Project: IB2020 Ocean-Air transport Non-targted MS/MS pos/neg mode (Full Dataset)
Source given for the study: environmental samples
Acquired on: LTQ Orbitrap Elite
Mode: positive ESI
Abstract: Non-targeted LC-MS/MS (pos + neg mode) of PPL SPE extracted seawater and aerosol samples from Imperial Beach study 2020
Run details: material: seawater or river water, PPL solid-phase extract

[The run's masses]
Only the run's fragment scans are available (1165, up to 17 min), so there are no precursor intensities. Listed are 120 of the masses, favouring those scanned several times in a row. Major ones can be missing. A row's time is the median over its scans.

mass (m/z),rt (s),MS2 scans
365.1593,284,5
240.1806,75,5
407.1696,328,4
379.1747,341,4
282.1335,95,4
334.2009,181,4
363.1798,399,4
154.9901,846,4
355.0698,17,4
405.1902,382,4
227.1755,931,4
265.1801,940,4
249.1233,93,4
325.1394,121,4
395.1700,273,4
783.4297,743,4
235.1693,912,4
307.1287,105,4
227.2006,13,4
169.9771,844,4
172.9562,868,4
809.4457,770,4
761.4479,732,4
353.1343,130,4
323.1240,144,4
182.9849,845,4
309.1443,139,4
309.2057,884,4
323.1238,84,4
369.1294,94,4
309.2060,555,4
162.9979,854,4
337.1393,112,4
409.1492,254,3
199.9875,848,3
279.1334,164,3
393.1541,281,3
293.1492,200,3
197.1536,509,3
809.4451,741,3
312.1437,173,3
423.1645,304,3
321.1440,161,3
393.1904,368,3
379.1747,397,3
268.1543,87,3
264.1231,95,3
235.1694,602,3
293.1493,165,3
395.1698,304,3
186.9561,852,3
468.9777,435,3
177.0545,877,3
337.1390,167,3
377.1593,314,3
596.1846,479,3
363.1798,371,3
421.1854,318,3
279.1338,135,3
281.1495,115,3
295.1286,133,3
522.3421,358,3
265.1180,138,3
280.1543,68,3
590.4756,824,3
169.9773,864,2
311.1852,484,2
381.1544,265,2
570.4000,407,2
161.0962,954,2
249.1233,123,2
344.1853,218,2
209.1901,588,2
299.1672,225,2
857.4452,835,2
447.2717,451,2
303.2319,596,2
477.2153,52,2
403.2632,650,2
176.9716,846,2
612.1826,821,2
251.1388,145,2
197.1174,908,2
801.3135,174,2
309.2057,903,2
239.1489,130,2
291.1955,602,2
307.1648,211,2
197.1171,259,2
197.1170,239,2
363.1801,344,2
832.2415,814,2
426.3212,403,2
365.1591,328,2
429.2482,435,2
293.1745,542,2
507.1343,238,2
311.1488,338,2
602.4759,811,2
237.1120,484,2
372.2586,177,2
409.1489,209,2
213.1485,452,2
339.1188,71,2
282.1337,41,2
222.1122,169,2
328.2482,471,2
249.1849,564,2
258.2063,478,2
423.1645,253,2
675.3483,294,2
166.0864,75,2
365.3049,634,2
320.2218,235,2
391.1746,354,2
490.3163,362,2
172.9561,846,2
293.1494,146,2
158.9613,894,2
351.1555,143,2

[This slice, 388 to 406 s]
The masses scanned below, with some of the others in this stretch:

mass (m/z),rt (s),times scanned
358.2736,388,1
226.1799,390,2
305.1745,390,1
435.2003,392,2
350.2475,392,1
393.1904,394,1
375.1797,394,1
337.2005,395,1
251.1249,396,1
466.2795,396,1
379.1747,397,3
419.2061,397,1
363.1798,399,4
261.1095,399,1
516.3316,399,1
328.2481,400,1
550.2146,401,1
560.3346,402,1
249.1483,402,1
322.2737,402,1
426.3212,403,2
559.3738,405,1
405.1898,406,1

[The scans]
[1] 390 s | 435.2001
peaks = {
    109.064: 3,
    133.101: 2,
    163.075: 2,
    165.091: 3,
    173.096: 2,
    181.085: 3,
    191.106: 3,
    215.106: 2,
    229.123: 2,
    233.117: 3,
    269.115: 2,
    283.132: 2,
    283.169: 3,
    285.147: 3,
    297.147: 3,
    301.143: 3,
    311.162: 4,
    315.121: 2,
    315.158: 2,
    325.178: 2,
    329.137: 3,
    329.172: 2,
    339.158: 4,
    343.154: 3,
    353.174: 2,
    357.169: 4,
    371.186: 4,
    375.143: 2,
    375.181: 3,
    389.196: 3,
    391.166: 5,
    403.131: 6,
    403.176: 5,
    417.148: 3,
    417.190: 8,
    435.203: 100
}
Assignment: Likely formula C23H30O8 ([M+H]+, ion C23H31O8+).
Peak assignments: 109.064 C7H9O+; 133.101 C10H13+; 163.075 C10H11O2+; 165.091 C10H13O2+; 173.096 C12H13O+; 181.085 C10H13O3+; 191.106 C12H15O2+; 215.106 C14H15O2+; 229.123 C15H17O2+; 233.117 C14H17O3+; 269.115 C17H17O3+; 283.132 C18H19O3+; 283.169 C19H23O2+; 285.147 C18H21O3+; 297.147 C19H21O3+; 301.143 C18H21O4+; 311.162 C20H23O3+; 315.121 C18H19O5+; 315.158 C19H23O4+; 325.178 C21H25O3+; 329.137 C19H21O5+; 329.172 C20H25O4+; 339.158 C21H23O4+; 343.154 C20H23O5+ loss of C3H8O3; 353.174 C22H25O4+; 357.169 C21H25O5+ loss of C2H6O3; 371.186 C22H27O5+ loss of CH2O2 + H2O; 375.143 C20H23O7+ loss of C3H8O; 375.181 C21H27O6+ loss of C2H4O2; 389.196 C22H29O6+ loss of CH2O2; 403.176 C22H27O7+ loss of CH4O; 417.190 C23H29O7+ loss of H2O; 435.203 precursor

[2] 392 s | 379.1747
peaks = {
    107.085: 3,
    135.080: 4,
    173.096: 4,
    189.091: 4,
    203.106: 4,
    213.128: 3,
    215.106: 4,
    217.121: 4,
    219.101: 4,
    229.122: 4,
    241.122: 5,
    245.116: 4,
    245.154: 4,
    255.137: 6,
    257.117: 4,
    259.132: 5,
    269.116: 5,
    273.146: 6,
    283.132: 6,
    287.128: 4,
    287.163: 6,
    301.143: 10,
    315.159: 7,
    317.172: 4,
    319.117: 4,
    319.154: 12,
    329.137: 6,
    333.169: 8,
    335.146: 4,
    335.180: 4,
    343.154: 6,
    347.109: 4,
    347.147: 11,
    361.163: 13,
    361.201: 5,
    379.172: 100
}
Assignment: Likely formula C20H26O7 ([M+H]+, ion C20H27O7+).
Peak assignments: 107.085 C8H11+; 135.080 C9H11O+; 173.096 C12H13O+; 189.091 C12H13O2+; 203.106 C13H15O2+; 213.128 C15H17O+; 215.106 C14H15O2+; 217.121 C14H17O2+; 219.101 C13H15O3+; 229.122 C15H17O2+; 241.122 C16H17O2+; 245.116 C15H17O3+; 245.154 C16H21O2+; 255.137 C17H19O2+; 257.117 C16H17O3+; 259.132 C16H19O3+; 269.116 C17H17O3+; 273.146 C17H21O3+; 283.132 C18H19O3+; 287.128 C17H19O4+ loss of C3H8O3; 287.163 C18H23O3+ loss of C2H4O4; 301.143 C18H21O4+ loss of C2H6O3; 315.159 C19H23O4+ loss of CH2O2 + H2O; 317.172 C19H25O4+ loss of CH2O3; 319.117 C17H19O6+ loss of C3H8O; 319.154 C18H23O5+ loss of C2H4O2; 329.137 C19H21O5+; 333.169 C19H25O5+ loss of CH2O2; 335.146 C18H23O6+ loss of C2H4O; 343.154 C20H23O5+ loss of 2 H2O; 347.147 C19H23O6+ loss of CH4O; 361.163 C20H25O6+ loss of H2O; 379.172 precursor

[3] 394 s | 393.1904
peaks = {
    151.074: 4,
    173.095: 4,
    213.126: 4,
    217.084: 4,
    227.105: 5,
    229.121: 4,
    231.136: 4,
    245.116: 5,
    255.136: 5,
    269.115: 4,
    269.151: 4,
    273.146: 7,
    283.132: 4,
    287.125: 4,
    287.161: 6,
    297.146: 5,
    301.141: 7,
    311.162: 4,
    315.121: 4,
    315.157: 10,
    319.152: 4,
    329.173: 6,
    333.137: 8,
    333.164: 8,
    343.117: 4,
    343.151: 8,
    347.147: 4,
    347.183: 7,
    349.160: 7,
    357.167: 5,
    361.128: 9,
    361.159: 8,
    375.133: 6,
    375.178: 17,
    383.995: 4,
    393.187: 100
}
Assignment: Likely formula C21H28O7 ([M+H]+, ion C21H29O7+).
Peak assignments: 151.074 C9H11O2+; 173.095 C12H13O+; 213.126 C15H17O+; 217.084 C13H13O3+; 227.105 C15H15O2+; 229.121 C15H17O2+; 231.136 C15H19O2+; 245.116 C15H17O3+; 255.136 C17H19O2+; 269.151 C18H21O2+; 273.146 C17H21O3+; 283.132 C18H19O3+; 287.125 C17H19O4+; 297.146 C19H21O3+; 301.141 C18H21O4+ loss of C3H8O3; 311.162 C20H23O3+; 315.121 C18H19O5+; 315.157 C19H23O4+ loss of C2H6O3; 319.152 C18H23O5+ loss of C3H6O2; 329.173 C20H25O4+ loss of CH2O2 + H2O; 343.151 C20H23O5+; 347.147 C19H23O6+ loss of C2H6O; 347.183 C20H27O5+ loss of CH2O2; 357.167 C21H25O5+ loss of 2 H2O; 375.178 C21H27O6+ loss of H2O; 393.187 precursor

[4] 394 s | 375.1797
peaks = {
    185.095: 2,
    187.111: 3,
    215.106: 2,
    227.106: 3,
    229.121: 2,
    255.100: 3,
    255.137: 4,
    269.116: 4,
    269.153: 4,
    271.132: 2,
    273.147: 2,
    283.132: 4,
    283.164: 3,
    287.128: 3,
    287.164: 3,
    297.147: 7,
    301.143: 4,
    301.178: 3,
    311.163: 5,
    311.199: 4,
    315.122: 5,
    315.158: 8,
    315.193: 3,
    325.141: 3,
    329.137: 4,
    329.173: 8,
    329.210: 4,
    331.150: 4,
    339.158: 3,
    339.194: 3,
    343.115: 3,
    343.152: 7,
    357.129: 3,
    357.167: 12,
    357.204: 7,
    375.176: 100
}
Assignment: Comes out with scan 3, and the two masses fit one molecule, C21H28O7, as [M+H]+ there and [M+H-H2O]+ here. So this ion is probably C21H27O6+.
Peak assignments: 185.095 C13H13O+; 187.111 C13H15O+; 215.106 C14H15O2+; 227.106 C15H15O2+; 229.121 C15H17O2+; 255.100 C16H15O3+; 255.137 C17H19O2+; 269.116 C17H17O3+; 269.153 C18H21O2+; 271.132 C17H19O3+; 273.147 C17H21O3+; 283.132 C18H19O3+ loss of C3H8O3; 287.128 C17H19O4+ loss of C4H8O2; 287.164 C18H23O3+ loss of C3H4O3; 297.147 C19H21O3+ loss of C2H6O3; 301.143 C18H21O4+ loss of C3H6O2; 301.178 C19H25O3+ loss of C2H2O3; 311.163 C20H23O3+ loss of CH2O2 + H2O; 315.122 C18H19O5+ loss of C3H8O; 315.158 C19H23O4+ loss of C2H4O2; 325.141 C20H21O4+; 329.137 C19H21O5+ loss of C2H6O; 329.173 C20H25O4+ loss of CH2O2; 339.158 C21H23O4+ loss of 2 H2O; 343.152 C20H23O5+ loss of CH4O; 357.167 C21H25O5+ loss of H2O; 375.176 precursor

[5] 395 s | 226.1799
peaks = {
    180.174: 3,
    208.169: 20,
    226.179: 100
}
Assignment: Likely formula C13H23NO2 ([M+H]+, ion C13H24NO2+).
Peak assignments: 180.174 C12H22N+ loss of CH2O2; 208.169 C13H22NO+ loss of H2O; 226.179 precursor

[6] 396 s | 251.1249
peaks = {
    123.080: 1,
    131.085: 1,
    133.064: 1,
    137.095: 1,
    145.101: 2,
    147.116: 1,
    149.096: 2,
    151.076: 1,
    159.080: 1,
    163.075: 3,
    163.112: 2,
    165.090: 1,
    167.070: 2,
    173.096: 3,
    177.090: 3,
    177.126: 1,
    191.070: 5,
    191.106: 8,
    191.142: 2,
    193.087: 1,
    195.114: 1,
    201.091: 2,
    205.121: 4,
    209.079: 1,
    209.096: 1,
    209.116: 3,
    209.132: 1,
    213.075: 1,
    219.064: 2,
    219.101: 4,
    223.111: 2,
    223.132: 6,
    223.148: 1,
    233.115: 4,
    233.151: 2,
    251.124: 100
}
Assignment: Tentative composition C12H20NaO4+. This spectrum alone may not be enough to confirm it.
Peak assignments: 123.080 C8H11O+; 131.085 C10H11+; 133.064 C9H9O+; 137.095 C9H13O+; 145.101 C11H13+; 147.116 C11H15+; 149.096 C10H13O+; 151.076 C9H11O2+; 159.080 C11H11O+; 163.075 C10H11O2+; 163.112 C11H15O+; 165.090 C10H13O2+; 167.070 C9H11O3+; 173.096 C12H13O+; 177.090 C11H13O2+; 177.126 C12H17O+; 191.106 C12H15O2+; 209.116 C12H17O3+; 233.115 C12H18NaO3+ loss of H2O; 251.124 precursor

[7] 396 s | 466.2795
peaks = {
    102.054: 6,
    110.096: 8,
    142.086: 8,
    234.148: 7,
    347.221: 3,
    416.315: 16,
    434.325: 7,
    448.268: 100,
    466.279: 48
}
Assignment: Tentative composition C25H40NO7+.
Peak assignments: 102.054 C4H8NO2+; 110.096 C7H12N+; 142.086 C7H12NO2+; 234.148 C14H20NO2+; 448.268 C25H38NO6+ loss of H2O; 466.279 precursor

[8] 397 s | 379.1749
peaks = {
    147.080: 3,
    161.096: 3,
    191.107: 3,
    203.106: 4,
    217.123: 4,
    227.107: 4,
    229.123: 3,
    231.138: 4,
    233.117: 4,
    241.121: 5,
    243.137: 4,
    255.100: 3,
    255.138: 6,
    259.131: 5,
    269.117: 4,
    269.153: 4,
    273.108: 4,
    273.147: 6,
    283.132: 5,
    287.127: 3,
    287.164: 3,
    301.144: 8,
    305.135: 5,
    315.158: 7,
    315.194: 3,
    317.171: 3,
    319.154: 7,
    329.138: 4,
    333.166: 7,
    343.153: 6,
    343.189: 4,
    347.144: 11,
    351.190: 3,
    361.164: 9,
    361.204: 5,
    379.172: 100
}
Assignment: Likely formula C20H26O7 ([M+H]+, ion C20H27O7+).
Peak assignments: 147.080 C10H11O+; 161.096 C11H13O+; 191.107 C12H15O2+; 203.106 C13H15O2+; 217.123 C14H17O2+; 227.107 C15H15O2+; 229.123 C15H17O2+; 231.138 C15H19O2+; 233.117 C14H17O3+; 241.121 C16H17O2+; 243.137 C16H19O2+; 255.138 C17H19O2+; 259.131 C16H19O3+; 269.117 C17H17O3+; 269.153 C18H21O2+; 273.147 C17H21O3+; 283.132 C18H19O3+; 287.127 C17H19O4+ loss of C3H8O3; 287.164 C18H23O3+ loss of C2H4O4; 301.144 C18H21O4+ loss of C2H6O3; 305.135 C17H21O5+ loss of C3H6O2; 315.158 C19H23O4+ loss of CH2O2 + H2O; 317.171 C19H25O4+ loss of CH2O3; 319.154 C18H23O5+ loss of C2H4O2; 329.138 C19H21O5+; 333.166 C19H25O5+ loss of CH2O2; 343.153 C20H23O5+ loss of 2 H2O; 361.164 C20H25O6+ loss of H2O; 379.172 precursor

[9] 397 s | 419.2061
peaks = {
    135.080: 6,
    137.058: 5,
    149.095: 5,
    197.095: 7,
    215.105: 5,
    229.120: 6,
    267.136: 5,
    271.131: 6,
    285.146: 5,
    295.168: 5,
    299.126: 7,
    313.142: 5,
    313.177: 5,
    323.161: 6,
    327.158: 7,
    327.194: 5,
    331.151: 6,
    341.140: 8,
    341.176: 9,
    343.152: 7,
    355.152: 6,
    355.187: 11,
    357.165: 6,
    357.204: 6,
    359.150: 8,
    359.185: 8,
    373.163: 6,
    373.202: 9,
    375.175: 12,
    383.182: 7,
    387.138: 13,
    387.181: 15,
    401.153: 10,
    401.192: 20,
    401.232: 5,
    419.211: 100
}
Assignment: Losses from the precursor: CH4O to 387.181, 2 H2O to 383.182, C2H4O2 to 359.185, CH2O2 + H2O to 355.187.

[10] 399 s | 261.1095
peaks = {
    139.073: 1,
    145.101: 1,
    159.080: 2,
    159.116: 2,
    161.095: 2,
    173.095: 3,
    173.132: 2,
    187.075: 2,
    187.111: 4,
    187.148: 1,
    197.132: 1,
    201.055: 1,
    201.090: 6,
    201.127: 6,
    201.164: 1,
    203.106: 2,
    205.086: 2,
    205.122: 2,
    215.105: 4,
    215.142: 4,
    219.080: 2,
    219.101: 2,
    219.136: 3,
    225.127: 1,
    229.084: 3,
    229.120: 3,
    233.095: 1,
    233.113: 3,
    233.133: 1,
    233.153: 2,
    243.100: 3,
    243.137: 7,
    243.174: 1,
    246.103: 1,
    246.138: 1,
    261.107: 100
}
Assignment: Likely formula C13H18O4 ([M+Na]+, ion C13H18NaO4+). A better scan would help confirm this.
Peak assignments: 139.073 C6H12NaO2+; 145.101 C11H13+; 159.080 C11H11O+; 159.116 C12H15+; 161.095 C11H13O+; 173.095 C12H13O+; 187.075 C12H11O2+; 187.111 C13H15O+; 201.090 C13H13O2+; 203.106 C13H15O2+; 205.086 C12H13O3+; 219.101 C13H15O3+; 229.084 C12H14NaO3+ loss of CH4O; 233.113 C12H18NaO3+ loss of CO; 243.100 C13H16NaO3+ loss of H2O; 261.107 precursor

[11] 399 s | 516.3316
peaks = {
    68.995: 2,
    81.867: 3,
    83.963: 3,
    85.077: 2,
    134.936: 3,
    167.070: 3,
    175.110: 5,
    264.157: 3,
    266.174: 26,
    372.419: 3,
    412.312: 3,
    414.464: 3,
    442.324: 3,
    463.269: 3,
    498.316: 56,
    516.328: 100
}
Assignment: Tentative composition C30H46NO6+.
Peak assignments: 167.070 C9H11O3+; 175.110 C12H15O+; 264.157 C15H22NO3+; 266.174 C15H24NO3+; 498.316 C30H44NO5+ loss of H2O; 516.328 precursor

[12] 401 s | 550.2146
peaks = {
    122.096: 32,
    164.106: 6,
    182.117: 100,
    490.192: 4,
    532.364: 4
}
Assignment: Tentative formulas, best first: C23H36NO14+ 0.68; C27H33N3NaO8+ 0.21. Under C23H36NO14+: assigned product ions: 490.192 C21H32NO12+, 182.117 C10H16NO2+, 164.106 C10H14NO+, 122.096 C8H12N+.

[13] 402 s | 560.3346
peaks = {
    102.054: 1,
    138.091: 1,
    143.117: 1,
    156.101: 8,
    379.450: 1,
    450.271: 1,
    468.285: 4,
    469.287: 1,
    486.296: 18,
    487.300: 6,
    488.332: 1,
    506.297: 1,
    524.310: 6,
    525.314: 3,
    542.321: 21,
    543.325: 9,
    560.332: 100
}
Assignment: Losses from the precursor: H2O to 542.321, 2 H2O to 524.310. Tentative formulas, best first: C30H46N3O7+ 0.09.

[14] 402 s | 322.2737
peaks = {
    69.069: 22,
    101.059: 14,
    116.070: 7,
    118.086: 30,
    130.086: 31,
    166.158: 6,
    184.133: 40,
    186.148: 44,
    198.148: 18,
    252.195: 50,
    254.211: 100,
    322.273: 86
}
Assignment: Likely formula C20H35NO2 ([M+H]+, ion C20H36NO2+).
Peak assignments: 69.069 C5H9+; 101.059 C5H9O2+; 116.070 C5H10NO2+; 118.086 C5H12NO2+; 130.086 C6H12NO2+; 166.158 C11H20N+; 184.133 C10H18NO2+; 186.148 C10H20NO2+; 198.148 C11H20NO2+; 252.195 C15H26NO2+ loss of C5H10; 254.211 C15H28NO2+ loss of C5H8; 322.273 precursor

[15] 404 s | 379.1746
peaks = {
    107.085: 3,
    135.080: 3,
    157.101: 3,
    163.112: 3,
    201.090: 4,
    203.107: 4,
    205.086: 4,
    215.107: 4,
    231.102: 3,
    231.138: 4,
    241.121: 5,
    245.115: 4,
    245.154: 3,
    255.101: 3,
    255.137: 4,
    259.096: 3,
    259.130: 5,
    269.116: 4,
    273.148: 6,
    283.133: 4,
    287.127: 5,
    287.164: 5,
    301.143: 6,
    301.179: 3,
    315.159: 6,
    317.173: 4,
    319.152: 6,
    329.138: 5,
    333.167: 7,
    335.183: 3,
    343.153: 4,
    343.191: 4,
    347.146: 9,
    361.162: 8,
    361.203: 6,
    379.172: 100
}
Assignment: Likely formula C20H26O7 ([M+H]+, ion C20H27O7+).
Peak assignments: 107.085 C8H11+; 135.080 C9H11O+; 157.101 C12H13+; 163.112 C11H15O+; 201.090 C13H13O2+; 203.107 C13H15O2+; 205.086 C12H13O3+; 215.107 C14H15O2+; 231.102 C14H15O3+; 231.138 C15H19O2+; 241.121 C16H17O2+; 245.115 C15H17O3+; 245.154 C16H21O2+; 255.137 C17H19O2+; 259.096 C15H15O4+; 259.130 C16H19O3+; 269.116 C17H17O3+; 273.148 C17H21O3+; 283.133 C18H19O3+; 287.127 C17H19O4+ loss of C3H8O3; 287.164 C18H23O3+ loss of C2H4O4; 301.143 C18H21O4+ loss of C2H6O3; 301.179 C19H25O3+ loss of CH2O4; 315.159 C19H23O4+ loss of CH2O2 + H2O; 317.173 C19H25O4+ loss of CH2O3; 319.152 C18H23O5+ loss of C2H4O2; 329.138 C19H21O5+; 333.167 C19H25O5+ loss of CH2O2; 335.183 C19H27O5+ loss of CO2; 343.153 C20H23O5+ loss of 2 H2O; 347.146 C19H23O6+ loss of CH4O; 361.162 C20H25O6+ loss of H2O; 379.172 precursor

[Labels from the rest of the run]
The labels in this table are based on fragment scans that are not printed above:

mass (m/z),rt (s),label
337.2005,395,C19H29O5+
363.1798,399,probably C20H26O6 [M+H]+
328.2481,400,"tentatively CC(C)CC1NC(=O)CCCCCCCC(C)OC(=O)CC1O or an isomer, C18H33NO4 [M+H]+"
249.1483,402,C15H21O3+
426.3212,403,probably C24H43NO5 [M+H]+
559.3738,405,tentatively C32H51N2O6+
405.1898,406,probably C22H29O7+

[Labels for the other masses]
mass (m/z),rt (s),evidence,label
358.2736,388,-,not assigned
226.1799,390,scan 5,probably C13H23NO2 [M+H]+
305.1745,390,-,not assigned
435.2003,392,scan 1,probably C23H30O8 [M+H]+
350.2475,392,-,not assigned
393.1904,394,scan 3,probably C21H28O7 [M+H]+
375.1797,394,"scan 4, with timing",probably [M+H-H2O]+ of the molecule that gives 393.1904 (C21H28O7)
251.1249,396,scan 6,tentatively C12H20NaO4+
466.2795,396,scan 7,tentatively C25H40NO7+
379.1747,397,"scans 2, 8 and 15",probably C20H26O7 [M+H]+
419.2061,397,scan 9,not assigned
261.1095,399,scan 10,probably C13H18O4 [M+Na]+
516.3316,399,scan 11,tentatively C30H46NO6+
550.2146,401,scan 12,not assigned
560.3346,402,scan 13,not assigned
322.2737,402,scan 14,probably C20H35NO2 [M+H]+

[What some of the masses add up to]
- At 394 s, 2 masses probably come from one molecule, C21H28O7: 393.1904 [M+H]+ and 375.1797 [M+H-H2O]+.